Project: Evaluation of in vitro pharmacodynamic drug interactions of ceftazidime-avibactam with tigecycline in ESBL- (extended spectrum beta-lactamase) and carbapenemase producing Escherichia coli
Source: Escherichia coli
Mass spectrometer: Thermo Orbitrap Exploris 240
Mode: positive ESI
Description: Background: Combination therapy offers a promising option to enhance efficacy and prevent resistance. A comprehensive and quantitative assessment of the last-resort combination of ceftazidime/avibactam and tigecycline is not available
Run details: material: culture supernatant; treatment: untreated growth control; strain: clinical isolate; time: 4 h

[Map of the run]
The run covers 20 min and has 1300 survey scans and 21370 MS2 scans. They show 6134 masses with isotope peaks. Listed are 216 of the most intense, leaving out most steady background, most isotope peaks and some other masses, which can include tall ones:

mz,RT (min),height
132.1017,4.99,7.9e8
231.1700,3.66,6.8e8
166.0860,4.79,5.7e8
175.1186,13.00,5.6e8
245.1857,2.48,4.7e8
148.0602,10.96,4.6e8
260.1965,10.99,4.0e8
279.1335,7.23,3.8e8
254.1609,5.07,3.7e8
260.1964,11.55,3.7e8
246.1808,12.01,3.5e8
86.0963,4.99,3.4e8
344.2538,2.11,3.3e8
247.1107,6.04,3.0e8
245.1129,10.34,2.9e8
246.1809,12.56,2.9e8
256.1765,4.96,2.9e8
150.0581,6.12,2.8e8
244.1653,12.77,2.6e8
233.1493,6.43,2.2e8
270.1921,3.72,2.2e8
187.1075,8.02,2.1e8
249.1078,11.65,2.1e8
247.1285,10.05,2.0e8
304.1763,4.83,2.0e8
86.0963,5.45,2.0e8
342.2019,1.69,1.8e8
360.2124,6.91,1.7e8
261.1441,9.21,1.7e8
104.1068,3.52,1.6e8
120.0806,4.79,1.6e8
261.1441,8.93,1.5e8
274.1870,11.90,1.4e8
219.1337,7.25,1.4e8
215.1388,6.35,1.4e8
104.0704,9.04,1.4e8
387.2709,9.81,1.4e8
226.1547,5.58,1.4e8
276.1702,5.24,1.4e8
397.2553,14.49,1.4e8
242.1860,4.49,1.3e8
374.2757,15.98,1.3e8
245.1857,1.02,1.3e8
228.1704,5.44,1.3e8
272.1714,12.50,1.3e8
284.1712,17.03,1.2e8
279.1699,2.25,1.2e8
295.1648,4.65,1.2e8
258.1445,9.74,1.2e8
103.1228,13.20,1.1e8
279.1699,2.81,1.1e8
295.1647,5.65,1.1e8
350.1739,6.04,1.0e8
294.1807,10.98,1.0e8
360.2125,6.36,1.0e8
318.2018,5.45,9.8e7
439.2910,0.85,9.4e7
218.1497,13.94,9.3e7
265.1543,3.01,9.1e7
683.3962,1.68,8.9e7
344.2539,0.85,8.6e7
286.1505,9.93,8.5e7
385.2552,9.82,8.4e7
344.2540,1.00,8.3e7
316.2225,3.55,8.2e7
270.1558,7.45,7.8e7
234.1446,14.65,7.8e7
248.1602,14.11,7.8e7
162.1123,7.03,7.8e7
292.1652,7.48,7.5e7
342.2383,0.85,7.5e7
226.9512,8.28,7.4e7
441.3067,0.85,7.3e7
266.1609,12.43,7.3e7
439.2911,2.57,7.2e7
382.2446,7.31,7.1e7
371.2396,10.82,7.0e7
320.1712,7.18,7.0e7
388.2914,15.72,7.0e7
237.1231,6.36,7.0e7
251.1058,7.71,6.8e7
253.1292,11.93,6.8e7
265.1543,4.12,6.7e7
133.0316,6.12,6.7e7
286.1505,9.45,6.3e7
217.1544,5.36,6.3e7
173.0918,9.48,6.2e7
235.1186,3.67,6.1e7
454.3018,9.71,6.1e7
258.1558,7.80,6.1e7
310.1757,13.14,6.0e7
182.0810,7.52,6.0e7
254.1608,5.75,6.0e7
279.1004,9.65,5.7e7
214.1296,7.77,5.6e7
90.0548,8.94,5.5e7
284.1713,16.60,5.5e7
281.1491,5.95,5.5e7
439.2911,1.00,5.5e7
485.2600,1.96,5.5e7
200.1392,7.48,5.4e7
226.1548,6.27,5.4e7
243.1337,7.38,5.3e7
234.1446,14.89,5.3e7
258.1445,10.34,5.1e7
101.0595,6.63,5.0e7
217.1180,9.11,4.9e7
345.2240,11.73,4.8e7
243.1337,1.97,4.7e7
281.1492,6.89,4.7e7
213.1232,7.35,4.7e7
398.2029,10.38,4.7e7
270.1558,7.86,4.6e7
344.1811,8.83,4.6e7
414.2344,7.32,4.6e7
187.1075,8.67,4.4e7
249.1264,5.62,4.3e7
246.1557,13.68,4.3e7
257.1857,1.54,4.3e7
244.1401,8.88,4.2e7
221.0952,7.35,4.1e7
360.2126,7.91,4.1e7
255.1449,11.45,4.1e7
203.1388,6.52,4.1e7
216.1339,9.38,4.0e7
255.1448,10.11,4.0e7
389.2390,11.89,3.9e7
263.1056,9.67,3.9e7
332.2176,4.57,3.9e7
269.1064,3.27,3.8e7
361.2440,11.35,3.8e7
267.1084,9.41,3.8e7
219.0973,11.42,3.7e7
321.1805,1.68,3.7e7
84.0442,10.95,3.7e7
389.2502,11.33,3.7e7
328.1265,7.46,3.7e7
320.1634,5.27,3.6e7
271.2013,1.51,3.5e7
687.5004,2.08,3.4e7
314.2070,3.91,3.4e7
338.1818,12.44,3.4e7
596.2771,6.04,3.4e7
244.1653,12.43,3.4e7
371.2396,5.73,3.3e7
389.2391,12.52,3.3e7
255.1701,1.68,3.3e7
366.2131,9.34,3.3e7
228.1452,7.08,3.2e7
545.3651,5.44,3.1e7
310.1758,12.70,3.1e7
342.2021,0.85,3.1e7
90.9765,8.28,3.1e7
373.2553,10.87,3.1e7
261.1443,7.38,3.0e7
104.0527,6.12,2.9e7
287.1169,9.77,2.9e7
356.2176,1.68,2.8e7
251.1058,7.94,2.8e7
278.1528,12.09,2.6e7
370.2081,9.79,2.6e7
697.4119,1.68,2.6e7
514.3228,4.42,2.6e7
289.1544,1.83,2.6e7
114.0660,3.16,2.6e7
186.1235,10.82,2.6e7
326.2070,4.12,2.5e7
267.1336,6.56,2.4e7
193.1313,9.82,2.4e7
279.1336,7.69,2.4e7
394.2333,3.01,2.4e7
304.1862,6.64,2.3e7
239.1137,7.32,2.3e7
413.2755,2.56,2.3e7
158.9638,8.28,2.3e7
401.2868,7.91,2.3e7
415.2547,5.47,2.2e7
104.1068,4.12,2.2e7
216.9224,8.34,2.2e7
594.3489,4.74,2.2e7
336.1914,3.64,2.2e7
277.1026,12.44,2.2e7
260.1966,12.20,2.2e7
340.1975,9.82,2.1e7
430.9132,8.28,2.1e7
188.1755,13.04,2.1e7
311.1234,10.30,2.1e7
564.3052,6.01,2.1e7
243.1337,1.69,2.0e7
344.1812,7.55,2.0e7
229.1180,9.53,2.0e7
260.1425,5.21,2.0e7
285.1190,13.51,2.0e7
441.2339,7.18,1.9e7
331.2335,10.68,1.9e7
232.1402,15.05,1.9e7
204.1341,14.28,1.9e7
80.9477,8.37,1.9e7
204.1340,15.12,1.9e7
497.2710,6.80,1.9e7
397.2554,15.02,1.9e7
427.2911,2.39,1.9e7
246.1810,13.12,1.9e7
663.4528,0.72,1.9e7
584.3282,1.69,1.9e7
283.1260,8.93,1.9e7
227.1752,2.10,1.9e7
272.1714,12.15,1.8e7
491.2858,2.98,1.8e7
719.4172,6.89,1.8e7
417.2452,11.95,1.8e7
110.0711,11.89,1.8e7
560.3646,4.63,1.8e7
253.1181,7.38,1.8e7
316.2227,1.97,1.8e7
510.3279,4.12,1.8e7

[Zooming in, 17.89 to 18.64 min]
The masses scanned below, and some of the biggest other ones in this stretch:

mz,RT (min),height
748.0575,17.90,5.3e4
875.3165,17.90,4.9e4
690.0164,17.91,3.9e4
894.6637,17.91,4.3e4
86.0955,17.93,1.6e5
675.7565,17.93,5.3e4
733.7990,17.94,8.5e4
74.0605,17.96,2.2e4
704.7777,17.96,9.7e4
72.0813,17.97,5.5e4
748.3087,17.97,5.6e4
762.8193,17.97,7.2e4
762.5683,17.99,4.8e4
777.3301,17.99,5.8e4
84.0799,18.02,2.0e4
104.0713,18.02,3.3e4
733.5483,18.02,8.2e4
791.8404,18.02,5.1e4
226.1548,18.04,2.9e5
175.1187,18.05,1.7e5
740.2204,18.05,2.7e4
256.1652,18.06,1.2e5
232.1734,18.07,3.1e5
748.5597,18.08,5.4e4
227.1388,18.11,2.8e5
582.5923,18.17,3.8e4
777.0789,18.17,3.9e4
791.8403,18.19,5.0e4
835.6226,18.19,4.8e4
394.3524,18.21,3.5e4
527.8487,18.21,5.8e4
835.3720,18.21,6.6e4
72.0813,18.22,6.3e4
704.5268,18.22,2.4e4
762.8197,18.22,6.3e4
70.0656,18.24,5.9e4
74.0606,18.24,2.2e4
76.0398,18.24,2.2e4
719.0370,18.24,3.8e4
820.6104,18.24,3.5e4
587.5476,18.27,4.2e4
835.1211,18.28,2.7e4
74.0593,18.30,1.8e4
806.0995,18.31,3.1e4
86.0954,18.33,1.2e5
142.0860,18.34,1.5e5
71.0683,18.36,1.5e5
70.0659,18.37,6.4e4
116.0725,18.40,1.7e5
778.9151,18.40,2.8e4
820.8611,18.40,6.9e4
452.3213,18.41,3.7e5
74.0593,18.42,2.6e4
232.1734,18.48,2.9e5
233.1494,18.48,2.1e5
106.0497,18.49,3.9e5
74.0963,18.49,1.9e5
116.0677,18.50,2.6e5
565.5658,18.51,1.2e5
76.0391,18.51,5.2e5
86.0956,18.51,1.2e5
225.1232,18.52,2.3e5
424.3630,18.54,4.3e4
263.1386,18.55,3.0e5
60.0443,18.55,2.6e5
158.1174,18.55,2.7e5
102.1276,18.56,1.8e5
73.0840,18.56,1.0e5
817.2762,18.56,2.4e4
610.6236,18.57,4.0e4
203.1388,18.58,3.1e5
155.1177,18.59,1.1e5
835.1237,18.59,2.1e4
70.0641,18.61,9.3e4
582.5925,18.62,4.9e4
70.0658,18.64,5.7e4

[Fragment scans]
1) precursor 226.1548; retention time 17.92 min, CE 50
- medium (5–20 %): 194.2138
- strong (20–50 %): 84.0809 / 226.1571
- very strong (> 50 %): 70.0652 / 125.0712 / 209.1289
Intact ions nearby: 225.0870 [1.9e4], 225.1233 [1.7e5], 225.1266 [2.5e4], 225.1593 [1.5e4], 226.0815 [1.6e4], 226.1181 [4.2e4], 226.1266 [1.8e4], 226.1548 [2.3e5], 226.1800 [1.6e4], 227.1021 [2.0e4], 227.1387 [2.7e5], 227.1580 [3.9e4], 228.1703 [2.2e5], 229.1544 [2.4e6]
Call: Ion C11H20N3O2+, likely [M+H]+ of C11H19N3O2; structure open. Estimated probability 0.81. Class: Carboxylic acids and derivatives.
Peak assignments:
  70.0652 = C4H8N+ (C7H12N2O2 lost)
  84.0809 = C5H10N+ (C6H10N2O2 lost)
  125.0712 = C6H9N2O+ (C5H11NO lost)
  209.1289 = C11H17N2O2+ (NH3 lost)
  226.1571 = precursor

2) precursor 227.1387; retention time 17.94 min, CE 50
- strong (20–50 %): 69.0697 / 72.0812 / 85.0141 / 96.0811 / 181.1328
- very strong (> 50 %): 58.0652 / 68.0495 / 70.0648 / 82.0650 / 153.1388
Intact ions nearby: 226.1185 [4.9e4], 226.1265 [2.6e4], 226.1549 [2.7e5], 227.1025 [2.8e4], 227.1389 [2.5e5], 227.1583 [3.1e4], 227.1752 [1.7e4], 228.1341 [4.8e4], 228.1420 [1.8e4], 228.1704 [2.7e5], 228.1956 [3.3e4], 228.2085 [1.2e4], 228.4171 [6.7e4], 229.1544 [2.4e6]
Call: Ion C11H19N2O3+, likely [M+H]+ of C11H18N2O3; structure open. Estimated probability 0.94. Class: Carboxylic acids and derivatives.
Structure candidates for C11H18N2O3 [M+H]+, most likely first:
  cyclo(L-Leu-L-4-Hyp), CC(C)CC1NC(=O)C2CC(O)CN2C1=O (12%)
  CC(C)CC1NC(=O)C2C(O)CCN2C1=O (10%)
  CCC(C)C1NC(=O)C2C(O)CCN2C1=O (7%)
  CCC(C)C1NC(=O)C2CCC(O)N2C1=O (4%)
  Staphyloamide A, CCC(C)C1NC(=O)C2(O)CCCN2C1=O (4%)
  not listed (63%)
Peak assignments:
  58.0652 = C3H8N+ (C8H11NO3 lost)
  68.0495 = C4H6N+ (C7H13NO3 lost)
  69.0697 = C5H9+ (C6H10N2O3 lost)
  70.0648 = C4H8N+ (C7H11NO3 lost)
  72.0812 = C4H10N+ (C7H9NO3 lost)
  82.0650 = C5H8N+ (C6H11NO3 lost)
  96.0811 = C6H10N+ (C5H9NO3 lost)
  153.1388 = C9H17N2+ (C2H2O3 lost)
  181.1328 = C10H17N2O+ (CH2O2 lost)

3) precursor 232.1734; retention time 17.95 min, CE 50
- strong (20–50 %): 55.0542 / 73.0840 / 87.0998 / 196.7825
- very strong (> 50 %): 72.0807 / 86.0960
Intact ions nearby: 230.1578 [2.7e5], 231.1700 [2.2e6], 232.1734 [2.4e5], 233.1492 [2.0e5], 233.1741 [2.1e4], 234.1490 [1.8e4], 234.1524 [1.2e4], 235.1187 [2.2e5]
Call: [M+H]+ of C11H22N2O3; a weak lead is ValylIsoleucine, CCC(C)C(NC(=O)C(N)C(C)C)C(=O)O or something close to it. Estimated probability 0.51. Class: Carboxylic acids and derivatives. The selected precursor is its M+1 isotope peak.

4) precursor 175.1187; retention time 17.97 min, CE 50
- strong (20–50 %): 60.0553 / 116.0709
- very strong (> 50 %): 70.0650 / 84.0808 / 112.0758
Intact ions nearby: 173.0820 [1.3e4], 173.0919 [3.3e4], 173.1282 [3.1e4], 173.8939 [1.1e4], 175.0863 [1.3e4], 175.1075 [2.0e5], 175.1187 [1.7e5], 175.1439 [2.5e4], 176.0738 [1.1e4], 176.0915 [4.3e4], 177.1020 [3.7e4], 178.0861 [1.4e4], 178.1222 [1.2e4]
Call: Likely Arginine, NC(N)=NCCCC(N)C(=O)O (C6H14N4O2, [M+H]+). Estimated probability 0.75. Class: Carboxylic acids and derivatives. The spectrum may be mixed.
Structure candidates for C6H14N4O2 [M+H]+, most likely first:
  Arginine, NC(N)=NCCCC(N)C(=O)O (75%)
  not listed (25%)
Peak assignments:
  70.0650 = C4H8N+ (C2H7N3O2 lost)
  84.0808 = C5H10N+ (CH5N3O2 lost)
  116.0709 = C5H10NO2+ (piece *CCCC(N)C(=O)O)

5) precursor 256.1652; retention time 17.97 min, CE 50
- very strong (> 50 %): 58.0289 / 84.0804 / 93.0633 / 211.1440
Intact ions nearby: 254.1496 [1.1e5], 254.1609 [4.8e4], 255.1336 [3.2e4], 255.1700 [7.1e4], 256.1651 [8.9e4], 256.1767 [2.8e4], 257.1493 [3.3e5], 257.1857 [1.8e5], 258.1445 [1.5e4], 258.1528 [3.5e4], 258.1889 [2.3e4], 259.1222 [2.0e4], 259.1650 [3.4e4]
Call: Ion formula probably C12H22N3O3+. Estimated probability 0.79. Class: Carboxylic acids and derivatives.
Structure candidates for C12H21N3O3 [M+H]+, most likely first:
  Pyrrolysine, CC1CC=NC1C(=O)NCCCCC(N)C(=O)O (37%)
  not listed (63%)
Peak assignments:
  58.0289 = C2H4NO+ (C10H18N2O2 lost)
  84.0804 = C5H10N+ (C7H12N2O3 lost)
  211.1440 = C11H19N2O2+ (CH3NO lost)

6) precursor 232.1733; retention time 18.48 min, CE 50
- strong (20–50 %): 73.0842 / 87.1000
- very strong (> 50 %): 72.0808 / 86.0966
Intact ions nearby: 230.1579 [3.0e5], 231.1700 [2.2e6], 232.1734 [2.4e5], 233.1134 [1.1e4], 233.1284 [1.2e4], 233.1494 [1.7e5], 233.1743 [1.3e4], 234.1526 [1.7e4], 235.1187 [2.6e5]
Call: [M+H]+ of C11H22N2O3; a weak lead is ValylIsoleucine, CCC(C)C(NC(=O)C(N)C(C)C)C(=O)O or something close to it. Estimated probability 0.51. Class: Carboxylic acids and derivatives. The selected precursor is its M+1 isotope peak.

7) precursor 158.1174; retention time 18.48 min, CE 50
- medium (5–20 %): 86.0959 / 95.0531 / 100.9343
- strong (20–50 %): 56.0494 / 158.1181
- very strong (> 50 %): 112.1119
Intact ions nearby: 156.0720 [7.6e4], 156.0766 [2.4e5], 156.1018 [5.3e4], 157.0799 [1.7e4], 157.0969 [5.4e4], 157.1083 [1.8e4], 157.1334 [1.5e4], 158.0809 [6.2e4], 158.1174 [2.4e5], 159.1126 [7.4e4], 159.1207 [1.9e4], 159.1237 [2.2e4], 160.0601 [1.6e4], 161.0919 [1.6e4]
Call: Ion C8H16NO2+, likely [M+H]+ of C8H15NO2; structure open. Estimated probability 0.78. Class: Carboxylic acids and derivatives.
Structure candidates for C8H15NO2 [M+H]+, most likely first:
  2-(ethenylamino)hexanoic acid, C=CNC(CCCC)C(=O)O (15%)
  not listed (85%)
Peak assignments:
  56.0494 = C3H6N+ (C5H10O2 lost)
  86.0959 = C5H12N+ (C3H4O2 lost)
  112.1119 = C7H14N+ (CH2O2 lost)
  158.1181 = precursor

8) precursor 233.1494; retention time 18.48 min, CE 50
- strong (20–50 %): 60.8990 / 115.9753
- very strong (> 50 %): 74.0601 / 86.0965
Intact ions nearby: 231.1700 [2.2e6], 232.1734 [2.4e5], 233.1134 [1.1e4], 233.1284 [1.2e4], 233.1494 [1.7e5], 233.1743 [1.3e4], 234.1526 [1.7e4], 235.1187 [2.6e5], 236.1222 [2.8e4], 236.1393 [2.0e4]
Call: Ion C10H21N2O4+, likely [M+H]+ of C10H20N2O4; structure open. Estimated probability 0.72. Class: Carboxylic acids and derivatives.
Peak assignments:
  74.0601 = C3H8NO+ (C7H13NO3 lost)
  86.0965 = C5H12N+ (C5H9NO4 lost)

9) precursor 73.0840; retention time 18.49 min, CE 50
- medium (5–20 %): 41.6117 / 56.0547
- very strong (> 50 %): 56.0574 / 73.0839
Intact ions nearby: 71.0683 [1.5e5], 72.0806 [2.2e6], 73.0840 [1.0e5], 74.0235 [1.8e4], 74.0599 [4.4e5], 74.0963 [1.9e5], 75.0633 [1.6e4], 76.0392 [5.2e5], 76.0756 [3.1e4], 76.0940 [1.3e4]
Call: The ion is C4H10N+. The selected precursor is its M+1 isotope peak.

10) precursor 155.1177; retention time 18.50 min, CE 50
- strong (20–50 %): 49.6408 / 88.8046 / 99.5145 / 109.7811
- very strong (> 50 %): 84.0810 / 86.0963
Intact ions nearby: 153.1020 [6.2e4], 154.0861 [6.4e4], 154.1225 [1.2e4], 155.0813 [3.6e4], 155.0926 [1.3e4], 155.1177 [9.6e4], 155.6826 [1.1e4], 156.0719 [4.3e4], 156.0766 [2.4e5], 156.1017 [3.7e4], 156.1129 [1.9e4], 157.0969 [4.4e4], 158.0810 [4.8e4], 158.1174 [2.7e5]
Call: The ion is C8H15N2O+. Estimated probability 1.00.
Peak assignments:
  84.0810 = C5H10N+ (C3H5NO lost)
  86.0963 = C5H12N+ (C3H3NO lost)

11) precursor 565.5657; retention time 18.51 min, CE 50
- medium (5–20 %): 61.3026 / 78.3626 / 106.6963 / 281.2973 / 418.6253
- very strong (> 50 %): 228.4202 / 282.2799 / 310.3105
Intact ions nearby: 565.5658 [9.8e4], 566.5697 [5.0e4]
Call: Ion C36H73N2O2+, likely [M+H]+ of C36H72N2O2; structure open.

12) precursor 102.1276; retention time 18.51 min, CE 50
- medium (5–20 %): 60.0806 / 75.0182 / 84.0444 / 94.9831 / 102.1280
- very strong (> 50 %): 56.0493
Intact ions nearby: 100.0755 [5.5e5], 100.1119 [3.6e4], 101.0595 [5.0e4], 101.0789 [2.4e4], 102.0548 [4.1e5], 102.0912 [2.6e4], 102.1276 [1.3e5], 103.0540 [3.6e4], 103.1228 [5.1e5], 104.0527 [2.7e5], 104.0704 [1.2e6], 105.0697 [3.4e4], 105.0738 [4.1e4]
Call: The ion is C6H16N+. The spectrum may be mixed.

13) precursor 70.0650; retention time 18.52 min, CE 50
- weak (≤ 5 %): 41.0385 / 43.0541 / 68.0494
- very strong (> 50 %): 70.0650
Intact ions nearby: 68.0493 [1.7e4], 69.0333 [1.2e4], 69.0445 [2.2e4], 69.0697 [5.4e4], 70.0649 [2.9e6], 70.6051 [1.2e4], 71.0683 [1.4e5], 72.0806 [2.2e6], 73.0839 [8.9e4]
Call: The ion is C4H8N+. Estimated probability 0.99.
Peak assignments:
  41.0385 = C3H5+ (CH3N lost)
  43.0541 = C3H7+ (HCN lost)
  70.0650 = precursor

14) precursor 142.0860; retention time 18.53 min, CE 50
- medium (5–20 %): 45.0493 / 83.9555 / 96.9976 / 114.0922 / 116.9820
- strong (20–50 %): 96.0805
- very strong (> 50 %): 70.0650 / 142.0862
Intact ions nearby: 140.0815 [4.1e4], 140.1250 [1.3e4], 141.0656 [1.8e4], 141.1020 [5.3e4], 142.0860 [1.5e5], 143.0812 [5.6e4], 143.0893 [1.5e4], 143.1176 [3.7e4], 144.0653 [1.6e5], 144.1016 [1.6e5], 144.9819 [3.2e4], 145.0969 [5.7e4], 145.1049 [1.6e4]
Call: The ion is C7H12NO2+. A better scan would help confirm this. Estimated probability 0.98.
Peak assignments:
  70.0650 = C4H8N+ (C3H4O2 lost)
  96.0805 = C6H10N+ (CH2O2 lost)
  114.0922 = C6H12NO+ (CO lost)
  142.0862 = precursor

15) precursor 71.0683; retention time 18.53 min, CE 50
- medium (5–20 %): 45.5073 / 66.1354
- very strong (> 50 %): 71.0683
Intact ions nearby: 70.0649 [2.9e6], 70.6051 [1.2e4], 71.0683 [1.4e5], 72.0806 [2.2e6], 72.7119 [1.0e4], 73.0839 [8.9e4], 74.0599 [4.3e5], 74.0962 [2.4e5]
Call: The ion is C4H8N+. The selected precursor is its M+1 isotope peak.

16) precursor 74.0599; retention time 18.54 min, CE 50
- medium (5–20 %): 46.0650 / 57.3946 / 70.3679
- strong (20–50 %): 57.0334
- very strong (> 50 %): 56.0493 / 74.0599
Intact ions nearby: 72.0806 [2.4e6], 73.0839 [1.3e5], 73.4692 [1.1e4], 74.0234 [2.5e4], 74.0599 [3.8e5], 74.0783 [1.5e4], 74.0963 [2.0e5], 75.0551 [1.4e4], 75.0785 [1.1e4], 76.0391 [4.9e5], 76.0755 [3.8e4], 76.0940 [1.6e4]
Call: Ion C3H8NO+, likely [M+H]+ of C3H7NO; structure open. Estimated probability 0.89.
Structure candidates for C3H7NO [M+H]+, most likely first:
  Aminoacetone, CC(=O)CN (39%)
  Propanamide, CCC(N)=O (9%)
  2-aminoprop-2-en-1-ol, C=C(N)CO (3%)
  not listed (49%)
Peak assignments:
  46.0650 = C2H8N+ (CO lost)
  56.0493 = C3H6N+ (H2O lost)
  57.0334 = C3H5O+ (NH3 lost)
  74.0599 = precursor

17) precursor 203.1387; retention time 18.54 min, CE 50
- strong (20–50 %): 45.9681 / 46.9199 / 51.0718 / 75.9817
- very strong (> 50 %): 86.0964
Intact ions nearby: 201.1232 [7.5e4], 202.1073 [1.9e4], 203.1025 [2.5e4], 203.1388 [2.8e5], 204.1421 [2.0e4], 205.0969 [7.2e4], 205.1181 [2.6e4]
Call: Ion formula probably C9H19N2O3+. Some main peaks are unassigned, so the spectrum may be mixed.

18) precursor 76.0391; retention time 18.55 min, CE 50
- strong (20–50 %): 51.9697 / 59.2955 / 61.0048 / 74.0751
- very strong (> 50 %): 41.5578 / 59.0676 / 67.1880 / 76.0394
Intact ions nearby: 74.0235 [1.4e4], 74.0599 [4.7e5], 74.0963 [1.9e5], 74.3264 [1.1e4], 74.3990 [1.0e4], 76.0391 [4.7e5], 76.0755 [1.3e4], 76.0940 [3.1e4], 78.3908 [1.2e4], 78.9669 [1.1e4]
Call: Ion formula probably C2H6NO2+. Some main peaks are unassigned, so the spectrum may be mixed.

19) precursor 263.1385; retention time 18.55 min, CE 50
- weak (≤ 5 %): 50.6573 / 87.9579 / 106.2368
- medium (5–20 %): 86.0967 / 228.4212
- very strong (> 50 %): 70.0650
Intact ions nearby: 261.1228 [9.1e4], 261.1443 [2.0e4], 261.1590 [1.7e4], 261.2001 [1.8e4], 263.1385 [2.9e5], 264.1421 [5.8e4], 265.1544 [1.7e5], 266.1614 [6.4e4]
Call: Ion formula probably C14H19N2O3+. Estimated probability 0.59.
Structure candidates for C14H18N2O3 [M+H]+, most likely first:
  Prolylyphenylalanine, O=C(O)C(Cc1ccccc1)NC(=O)C1CCCN1 (29%)
  not listed (71%)
Peak assignments:
  70.0650 = C4H8N+ (C10H11NO3 lost)
  86.0967 = C5H12N+ (C9H7NO3 lost)

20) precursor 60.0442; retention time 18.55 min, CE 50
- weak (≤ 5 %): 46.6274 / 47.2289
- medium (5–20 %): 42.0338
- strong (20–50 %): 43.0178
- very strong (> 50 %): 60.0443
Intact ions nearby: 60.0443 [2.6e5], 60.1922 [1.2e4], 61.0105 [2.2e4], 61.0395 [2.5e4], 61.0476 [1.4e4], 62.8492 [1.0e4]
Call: [M+H]+ of C2H5NO; a weak lead is Acetamide, CC(N)=O or something close to it. Estimated probability 0.52. Class: Carboximidic acids and derivatives.
Structure candidates for C2H5NO [M+H]+, most likely first:
  Acetamide, CC(N)=O (48%)
  not listed (52%)
Peak assignments:
  42.0338 = C2H4N+ (H2O lost)
  43.0178 = C2H3O+ (NH3 lost)
  60.0443 = precursor

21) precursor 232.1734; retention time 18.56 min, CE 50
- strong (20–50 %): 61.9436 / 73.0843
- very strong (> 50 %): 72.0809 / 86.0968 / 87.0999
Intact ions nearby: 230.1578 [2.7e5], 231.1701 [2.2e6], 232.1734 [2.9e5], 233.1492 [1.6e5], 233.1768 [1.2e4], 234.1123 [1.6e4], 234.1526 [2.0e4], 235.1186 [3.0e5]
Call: [M+H]+ of C11H22N2O3; a weak lead is ValylIsoleucine, CCC(C)C(NC(=O)C(N)C(C)C)C(=O)O or something close to it. Estimated probability 0.51. Class: Carboxylic acids and derivatives. The selected precursor is its M+1 isotope peak.

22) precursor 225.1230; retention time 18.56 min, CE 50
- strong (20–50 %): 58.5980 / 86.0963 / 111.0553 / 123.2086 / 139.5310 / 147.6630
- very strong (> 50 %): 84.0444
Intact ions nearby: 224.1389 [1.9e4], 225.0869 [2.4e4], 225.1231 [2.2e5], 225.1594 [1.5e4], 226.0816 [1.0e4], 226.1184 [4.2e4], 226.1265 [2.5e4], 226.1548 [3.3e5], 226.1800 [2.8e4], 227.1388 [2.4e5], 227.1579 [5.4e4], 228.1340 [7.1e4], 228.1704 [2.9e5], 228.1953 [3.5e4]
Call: The ion is C11H17N2O3+. Estimated probability 0.99.
Peak assignments:
  84.0444 = C4H6NO+ (C7H11NO2 lost)
  86.0963 = C5H12N+ (C6H5NO3 lost)
  111.0553 = C5H7N2O+ (C6H10O2 lost)

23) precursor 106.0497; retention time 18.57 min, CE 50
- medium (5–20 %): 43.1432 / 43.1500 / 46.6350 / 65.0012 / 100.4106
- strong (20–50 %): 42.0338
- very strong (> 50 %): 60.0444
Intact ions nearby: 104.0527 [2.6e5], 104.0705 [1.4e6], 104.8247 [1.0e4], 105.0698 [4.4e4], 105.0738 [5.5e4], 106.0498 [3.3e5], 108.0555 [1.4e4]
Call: Ion C3H8NO3+, likely [M+H]+ of C3H7NO3; structure open. Estimated probability 0.86. Class: Carboxylic acids and derivatives.
Structure candidates for C3H7NO3 [M+H]+, most likely first:
  SERINE, NC(CO)C(=O)O (34%)
  not listed (66%)
Peak assignments:
  42.0338 = C2H4N+ (CH2O2 + H2O lost)
  60.0444 = C2H6NO+ (CH2O2 lost)

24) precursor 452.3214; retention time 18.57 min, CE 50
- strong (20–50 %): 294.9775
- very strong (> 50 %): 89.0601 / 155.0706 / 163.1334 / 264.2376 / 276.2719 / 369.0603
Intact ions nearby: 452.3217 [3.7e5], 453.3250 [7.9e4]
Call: [M+NH4]+ of C22H42O8; a weak lead is Bis[2-(2-butoxyethoxy)ethyl] hexandioate, CCCCOCCOCCOC(=O)CCCCC(=O)OCCOCCOCCCC or something close to it. Estimated probability 0.57.
Structure candidates for C22H42O8 [M+NH4]+, most likely first:
  Bis[2-(2-butoxyethoxy)ethyl] hexandioate, CCCCOCCOCCOC(=O)CCCCC(=O)OCCOCCOCCCC (27%)
  CCCCCCCCCCCC(=O)OCC(O)C1OCC(OCCO)C1OCCO (3%)
  not listed (70%)
Peak assignments:
  89.0601 = C4H9O2+
  155.0706 = C8H11O3+
  163.1334 = C8H19O3+

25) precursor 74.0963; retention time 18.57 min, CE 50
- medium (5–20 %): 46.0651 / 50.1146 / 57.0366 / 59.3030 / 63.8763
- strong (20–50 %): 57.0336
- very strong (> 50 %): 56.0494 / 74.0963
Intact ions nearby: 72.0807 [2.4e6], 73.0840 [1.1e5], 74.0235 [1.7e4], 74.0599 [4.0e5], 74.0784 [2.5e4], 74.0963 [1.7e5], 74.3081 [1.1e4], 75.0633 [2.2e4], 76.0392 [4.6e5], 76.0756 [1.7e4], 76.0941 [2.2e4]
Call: Ion formula probably C4H12N+. The spectrum may be mixed.

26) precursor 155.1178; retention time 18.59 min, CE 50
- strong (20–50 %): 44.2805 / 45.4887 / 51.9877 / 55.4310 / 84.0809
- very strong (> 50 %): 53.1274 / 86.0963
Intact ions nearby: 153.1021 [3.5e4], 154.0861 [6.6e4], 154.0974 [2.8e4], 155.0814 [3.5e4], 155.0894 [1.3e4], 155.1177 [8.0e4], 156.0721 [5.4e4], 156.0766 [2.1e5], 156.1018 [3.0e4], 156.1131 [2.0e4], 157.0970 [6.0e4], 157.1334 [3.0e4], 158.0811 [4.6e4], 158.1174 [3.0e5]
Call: Ion C8H15N2O+, likely [M+H]+ of C8H14N2O; structure open. Some main peaks are unassigned, so the spectrum may be mixed.

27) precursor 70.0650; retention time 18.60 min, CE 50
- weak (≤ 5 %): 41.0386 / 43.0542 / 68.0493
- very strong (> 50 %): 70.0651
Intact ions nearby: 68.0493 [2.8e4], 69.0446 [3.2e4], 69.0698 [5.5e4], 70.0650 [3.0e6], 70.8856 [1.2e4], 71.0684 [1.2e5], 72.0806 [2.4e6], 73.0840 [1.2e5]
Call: The ion is C4H8N+. Estimated probability 0.99.
Peak assignments:
  41.0386 = C3H5+ (CH3N lost)
  43.0542 = C3H7+ (HCN lost)
  70.0651 = precursor

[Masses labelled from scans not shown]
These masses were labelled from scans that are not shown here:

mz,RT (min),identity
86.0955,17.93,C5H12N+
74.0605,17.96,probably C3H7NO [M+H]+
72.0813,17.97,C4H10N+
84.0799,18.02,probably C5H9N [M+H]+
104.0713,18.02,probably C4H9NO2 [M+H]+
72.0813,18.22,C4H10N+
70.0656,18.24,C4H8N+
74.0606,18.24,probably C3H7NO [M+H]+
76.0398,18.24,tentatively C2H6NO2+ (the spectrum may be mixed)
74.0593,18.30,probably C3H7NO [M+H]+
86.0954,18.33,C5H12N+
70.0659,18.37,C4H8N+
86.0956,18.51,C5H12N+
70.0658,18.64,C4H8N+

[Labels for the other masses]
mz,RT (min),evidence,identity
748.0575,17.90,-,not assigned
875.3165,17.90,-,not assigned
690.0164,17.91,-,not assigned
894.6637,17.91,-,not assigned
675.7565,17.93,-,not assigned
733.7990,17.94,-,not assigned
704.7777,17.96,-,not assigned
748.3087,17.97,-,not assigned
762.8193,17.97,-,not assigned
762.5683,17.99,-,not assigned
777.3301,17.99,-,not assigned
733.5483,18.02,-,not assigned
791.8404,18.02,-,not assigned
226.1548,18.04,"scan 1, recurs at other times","probably C11H19N3O2 [M+H]+ (perhaps background, or a peak's tail)"
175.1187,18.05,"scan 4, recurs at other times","likely Arginine, C6H14N4O2 [M+H]+ (the spectrum may be mixed) (perhaps background, or a peak's tail)"
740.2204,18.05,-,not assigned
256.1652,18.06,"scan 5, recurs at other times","tentatively C12H22N3O3+ (perhaps background, or a peak's tail)"
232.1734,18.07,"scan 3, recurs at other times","perhaps an isotope peak of C11H23N2O3+ (perhaps background, or a peak's tail)"
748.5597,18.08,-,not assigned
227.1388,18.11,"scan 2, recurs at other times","probably C11H18N2O3 [M+H]+ (perhaps background, or a peak's tail)"
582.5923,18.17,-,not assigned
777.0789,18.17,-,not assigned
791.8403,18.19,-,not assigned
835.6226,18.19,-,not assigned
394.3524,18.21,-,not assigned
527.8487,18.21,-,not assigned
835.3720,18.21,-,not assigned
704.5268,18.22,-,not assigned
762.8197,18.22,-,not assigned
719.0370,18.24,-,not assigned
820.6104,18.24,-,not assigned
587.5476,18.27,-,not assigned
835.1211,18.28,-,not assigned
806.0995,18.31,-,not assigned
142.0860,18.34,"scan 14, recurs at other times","probably C7H12NO2+ (perhaps background, or a peak's tail)"
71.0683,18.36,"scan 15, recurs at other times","perhaps an isotope peak of C4H8N+ (perhaps background, or a peak's tail)"
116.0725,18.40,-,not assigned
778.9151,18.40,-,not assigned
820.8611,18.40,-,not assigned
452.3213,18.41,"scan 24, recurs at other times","tentatively Bis[2-(2-butoxyethoxy)ethyl] hexandioate or an isomer, C22H42O8 [M+NH4]+, usually a lab contaminant (perhaps background, or a peak's tail)"
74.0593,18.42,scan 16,probably C3H7NO [M+H]+
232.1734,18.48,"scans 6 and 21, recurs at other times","perhaps an isotope peak of C11H23N2O3+ (perhaps background, or a peak's tail)"
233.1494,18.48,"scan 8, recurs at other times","probably C10H20N2O4 [M+H]+ (perhaps background, or a peak's tail)"
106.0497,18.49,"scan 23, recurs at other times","probably C3H7NO3 [M+H]+ (perhaps background, or a peak's tail)"
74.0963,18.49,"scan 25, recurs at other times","tentatively C4H12N+ (the spectrum may be mixed) (perhaps background, or a peak's tail)"
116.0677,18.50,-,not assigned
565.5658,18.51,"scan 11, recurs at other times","probably C36H72N2O2 [M+H]+ (perhaps background, or a peak's tail)"
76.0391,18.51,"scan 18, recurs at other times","tentatively C2H6NO2+ (the spectrum may be mixed) (perhaps background, or a peak's tail)"
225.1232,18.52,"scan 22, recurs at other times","C11H17N2O3+ (perhaps background, or a peak's tail)"
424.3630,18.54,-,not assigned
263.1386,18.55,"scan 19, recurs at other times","tentatively C14H19N2O3+ (perhaps background, or a peak's tail)"
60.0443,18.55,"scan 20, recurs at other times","tentatively Acetamide or an isomer, C2H5NO [M+H]+ (perhaps background, or a peak's tail)"
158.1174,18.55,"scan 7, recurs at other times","probably C8H15NO2 [M+H]+ (perhaps background, or a peak's tail)"
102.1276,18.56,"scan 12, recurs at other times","probably C6H16N+ (the spectrum may be mixed) (perhaps background, or a peak's tail)"
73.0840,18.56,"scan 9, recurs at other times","perhaps an isotope peak of C4H10N+ (perhaps background, or a peak's tail)"
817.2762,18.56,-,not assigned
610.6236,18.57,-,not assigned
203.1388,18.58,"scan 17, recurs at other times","tentatively C9H19N2O3+ (the spectrum may be mixed) (perhaps background, or a peak's tail)"
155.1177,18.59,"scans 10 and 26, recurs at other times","probably C8H14N2O [M+H]+ (the spectrum may be mixed) (perhaps background, or a peak's tail)"
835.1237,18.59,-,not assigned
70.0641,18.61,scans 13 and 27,C4H8N+
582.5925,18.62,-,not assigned